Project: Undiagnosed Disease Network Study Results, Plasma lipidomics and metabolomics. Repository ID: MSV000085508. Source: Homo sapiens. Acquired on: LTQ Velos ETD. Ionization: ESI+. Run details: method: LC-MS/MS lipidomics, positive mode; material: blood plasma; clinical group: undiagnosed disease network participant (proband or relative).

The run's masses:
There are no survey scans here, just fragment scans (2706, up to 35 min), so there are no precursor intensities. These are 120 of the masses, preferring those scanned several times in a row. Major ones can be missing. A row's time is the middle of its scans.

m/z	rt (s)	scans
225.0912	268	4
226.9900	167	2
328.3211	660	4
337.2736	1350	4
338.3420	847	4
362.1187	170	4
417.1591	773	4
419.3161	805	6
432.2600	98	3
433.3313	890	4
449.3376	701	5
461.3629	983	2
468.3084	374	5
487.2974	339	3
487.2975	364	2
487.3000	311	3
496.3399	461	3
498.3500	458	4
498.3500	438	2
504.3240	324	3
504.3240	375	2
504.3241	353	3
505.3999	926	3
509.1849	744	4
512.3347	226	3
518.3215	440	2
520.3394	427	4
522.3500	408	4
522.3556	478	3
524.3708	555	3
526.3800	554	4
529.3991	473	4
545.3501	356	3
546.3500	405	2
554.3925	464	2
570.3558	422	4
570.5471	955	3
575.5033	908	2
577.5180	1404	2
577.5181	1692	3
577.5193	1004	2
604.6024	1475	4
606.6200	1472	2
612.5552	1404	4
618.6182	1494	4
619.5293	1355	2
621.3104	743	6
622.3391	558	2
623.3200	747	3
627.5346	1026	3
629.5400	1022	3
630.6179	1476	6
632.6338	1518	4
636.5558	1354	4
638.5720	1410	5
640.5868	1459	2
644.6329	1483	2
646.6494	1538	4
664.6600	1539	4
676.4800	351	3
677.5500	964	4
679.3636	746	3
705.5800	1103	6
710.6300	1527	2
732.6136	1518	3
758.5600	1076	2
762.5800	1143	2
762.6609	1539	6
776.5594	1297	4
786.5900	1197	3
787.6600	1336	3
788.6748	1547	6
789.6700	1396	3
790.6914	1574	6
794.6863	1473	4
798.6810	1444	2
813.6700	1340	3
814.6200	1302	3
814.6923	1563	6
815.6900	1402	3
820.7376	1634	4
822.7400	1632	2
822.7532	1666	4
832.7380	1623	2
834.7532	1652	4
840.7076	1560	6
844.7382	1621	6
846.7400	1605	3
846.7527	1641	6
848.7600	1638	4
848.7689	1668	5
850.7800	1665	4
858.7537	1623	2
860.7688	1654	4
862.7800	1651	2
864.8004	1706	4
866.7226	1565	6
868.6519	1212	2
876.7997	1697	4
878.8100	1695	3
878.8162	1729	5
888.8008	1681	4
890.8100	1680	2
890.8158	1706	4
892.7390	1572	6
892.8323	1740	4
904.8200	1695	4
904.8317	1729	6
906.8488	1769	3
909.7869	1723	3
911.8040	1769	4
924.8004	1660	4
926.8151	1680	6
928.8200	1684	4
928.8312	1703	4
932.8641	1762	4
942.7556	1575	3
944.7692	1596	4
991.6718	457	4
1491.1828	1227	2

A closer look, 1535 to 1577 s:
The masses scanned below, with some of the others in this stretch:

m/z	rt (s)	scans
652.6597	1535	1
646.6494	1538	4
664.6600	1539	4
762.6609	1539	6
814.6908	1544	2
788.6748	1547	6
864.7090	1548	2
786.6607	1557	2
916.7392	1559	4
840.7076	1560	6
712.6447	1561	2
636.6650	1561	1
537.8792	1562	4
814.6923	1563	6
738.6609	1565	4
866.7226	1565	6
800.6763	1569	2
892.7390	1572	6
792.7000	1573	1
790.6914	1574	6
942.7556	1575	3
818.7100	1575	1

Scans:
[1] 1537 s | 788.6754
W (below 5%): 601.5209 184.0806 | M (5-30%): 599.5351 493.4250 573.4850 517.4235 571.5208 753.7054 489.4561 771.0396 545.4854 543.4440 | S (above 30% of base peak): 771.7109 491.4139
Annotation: The ion is C49H90NO6+.

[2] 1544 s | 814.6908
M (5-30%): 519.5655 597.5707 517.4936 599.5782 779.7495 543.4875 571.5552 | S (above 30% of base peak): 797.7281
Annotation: Best ion formula, uncertain: C51H92NO6+. A better scan would help confirm this. Some main peaks are unassigned, so the spectrum may be mixed.

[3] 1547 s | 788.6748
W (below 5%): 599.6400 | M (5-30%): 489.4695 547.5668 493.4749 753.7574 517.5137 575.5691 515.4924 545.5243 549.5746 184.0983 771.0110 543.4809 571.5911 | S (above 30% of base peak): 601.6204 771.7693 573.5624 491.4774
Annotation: Best ion formula, uncertain: C49H90NO6+.

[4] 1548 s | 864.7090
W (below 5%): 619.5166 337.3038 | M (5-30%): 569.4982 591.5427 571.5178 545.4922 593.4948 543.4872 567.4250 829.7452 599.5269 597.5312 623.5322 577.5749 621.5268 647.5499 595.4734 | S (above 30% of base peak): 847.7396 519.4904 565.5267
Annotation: Best ion formula, uncertain: C55H94NO6+. A better scan would help confirm this.

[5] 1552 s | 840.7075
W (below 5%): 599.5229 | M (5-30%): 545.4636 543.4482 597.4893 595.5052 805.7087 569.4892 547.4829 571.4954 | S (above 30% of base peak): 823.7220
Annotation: The ion is C53H94NO6+. A better scan would help confirm this. Some main peaks are unassigned, so the spectrum may be mixed.

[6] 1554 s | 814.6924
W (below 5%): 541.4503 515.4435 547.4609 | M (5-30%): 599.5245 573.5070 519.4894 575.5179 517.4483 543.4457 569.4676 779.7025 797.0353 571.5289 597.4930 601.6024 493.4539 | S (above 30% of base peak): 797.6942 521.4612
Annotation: Best ion formula, uncertain: C51H92NO6+.

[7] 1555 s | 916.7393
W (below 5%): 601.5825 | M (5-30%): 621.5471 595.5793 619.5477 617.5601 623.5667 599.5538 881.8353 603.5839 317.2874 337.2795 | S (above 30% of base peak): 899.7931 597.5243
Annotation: Best ion formula, uncertain: C59H98NO6+.
Annotated peaks:
- 595.5793 = C42H75O+
- 597.5243 = C40H69O3+
- 599.5538 = C44H71+
- 603.5839 = C44H75+
- 619.5477 = C43H71O2+
- 621.5471 = C39H73O5+

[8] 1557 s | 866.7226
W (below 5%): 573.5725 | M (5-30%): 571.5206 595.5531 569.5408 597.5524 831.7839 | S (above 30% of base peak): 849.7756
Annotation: Best ion formula, uncertain: C55H96NO6+. Some main peaks are unassigned, so the spectrum may be mixed.

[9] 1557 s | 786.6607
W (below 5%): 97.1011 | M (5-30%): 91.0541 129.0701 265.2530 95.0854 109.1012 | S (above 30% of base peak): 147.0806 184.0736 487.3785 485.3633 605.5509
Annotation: Fragments with one fitting formula: 129.0701 C10H9+, 109.1012 C8H13+, 95.0854 C7H11+, 91.0541 C7H7+. Formula: undetermined. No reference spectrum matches.

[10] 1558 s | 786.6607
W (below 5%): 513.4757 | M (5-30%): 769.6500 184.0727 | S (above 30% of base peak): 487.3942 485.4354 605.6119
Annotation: Best ion formula, uncertain: C47H89NNaO6+. This ion alone may not settle the call.

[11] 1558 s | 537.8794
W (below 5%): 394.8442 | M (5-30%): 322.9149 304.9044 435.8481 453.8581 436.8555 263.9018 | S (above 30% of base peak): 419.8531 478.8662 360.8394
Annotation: Likely inorganic or metal-containing ion.

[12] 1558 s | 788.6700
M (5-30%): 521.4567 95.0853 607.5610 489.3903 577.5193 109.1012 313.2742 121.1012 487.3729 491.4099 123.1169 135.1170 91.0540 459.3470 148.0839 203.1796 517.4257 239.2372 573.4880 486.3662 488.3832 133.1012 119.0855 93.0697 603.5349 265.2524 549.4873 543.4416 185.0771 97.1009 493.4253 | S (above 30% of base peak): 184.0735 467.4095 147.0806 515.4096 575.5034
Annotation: Fragments with one fitting formula: 135.1170 C10H15+, 133.1012 C10H13+, 123.1169 C9H15+, 121.1012 C9H13+, 119.0855 C9H11+, 109.1012 C8H13+, 97.1009 C7H13+, 95.0853 C7H11+, 93.0697 C7H9+, 91.0540 C7H7+. Formula: undetermined. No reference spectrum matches.

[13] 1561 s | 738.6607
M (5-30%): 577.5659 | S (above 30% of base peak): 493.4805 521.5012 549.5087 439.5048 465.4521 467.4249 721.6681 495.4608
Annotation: The ion is C45H88NO6+. A better scan would help confirm this.

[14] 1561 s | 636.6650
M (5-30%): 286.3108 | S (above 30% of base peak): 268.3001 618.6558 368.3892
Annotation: [M+H]+ of C42H85NO2; a weak lead is N-[(2S,3R)-3-hydroxyoctadecan-2-yl]tetracosanamide, CCCCCCCCCCCCCCCCCCCCCCCC(=O)NC(C)C(O)CCCCCCCCCCCCCCC or something close to it.
Annotated peaks:
- 268.3001 = C18H38N+
- 286.3108 = C18H40NO+
- 368.3892 = C24H50NO+
- 618.6558 = C42H84NO+ loss of H2O

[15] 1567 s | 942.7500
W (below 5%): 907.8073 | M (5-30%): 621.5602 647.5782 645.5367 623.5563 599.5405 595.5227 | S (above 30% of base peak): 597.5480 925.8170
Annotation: Best ion formula, uncertain: C61H100NO6+. A better scan would help confirm this.
Annotated peaks:
- 595.5227 = C44H67+
- 599.5405 = C40H71O3+
- 621.5602 = C43H73O2+
- 623.5563 = C46H71+
- 647.5782 = C45H75O2+

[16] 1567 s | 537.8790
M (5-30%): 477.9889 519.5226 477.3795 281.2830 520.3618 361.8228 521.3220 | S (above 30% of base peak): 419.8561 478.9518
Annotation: Likely inorganic or metal-containing ion. A better scan would help confirm this.

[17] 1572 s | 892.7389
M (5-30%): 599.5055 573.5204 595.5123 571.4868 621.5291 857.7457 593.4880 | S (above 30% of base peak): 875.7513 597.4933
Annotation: Best ion formula, uncertain: C57H98NO6+.

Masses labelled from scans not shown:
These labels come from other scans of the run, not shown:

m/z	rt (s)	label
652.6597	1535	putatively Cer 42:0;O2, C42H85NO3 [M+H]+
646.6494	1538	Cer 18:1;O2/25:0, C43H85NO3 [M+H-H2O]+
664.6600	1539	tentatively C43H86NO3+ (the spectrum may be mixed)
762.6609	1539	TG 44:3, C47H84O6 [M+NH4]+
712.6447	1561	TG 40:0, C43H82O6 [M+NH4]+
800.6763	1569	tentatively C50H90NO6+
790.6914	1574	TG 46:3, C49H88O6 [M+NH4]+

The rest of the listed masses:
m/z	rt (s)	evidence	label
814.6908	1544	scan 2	tentatively C51H92NO6+ (the spectrum may be mixed)
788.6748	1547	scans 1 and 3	probably C49H90NO6+
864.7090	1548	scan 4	tentatively C55H94NO6+
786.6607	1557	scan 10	tentatively C47H89NNaO6+
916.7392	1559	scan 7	tentatively C59H98NO6+
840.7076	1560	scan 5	probably C53H94NO6+ (the spectrum may be mixed)
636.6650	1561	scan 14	tentatively N-[(2S,3R)-3-hydroxyoctadecan-2-yl]tetracosanamide or an isomer, C42H85NO2 [M+H]+
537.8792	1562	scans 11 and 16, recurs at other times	probably an inorganic or metal-containing ion (perhaps background, or a peak's tail)
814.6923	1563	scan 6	tentatively C51H92NO6+
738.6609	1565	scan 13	probably C45H88NO6+
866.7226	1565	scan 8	tentatively C55H96NO6+ (the spectrum may be mixed)
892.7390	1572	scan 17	tentatively C57H98NO6+
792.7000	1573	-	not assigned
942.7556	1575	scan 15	tentatively C61H100NO6+
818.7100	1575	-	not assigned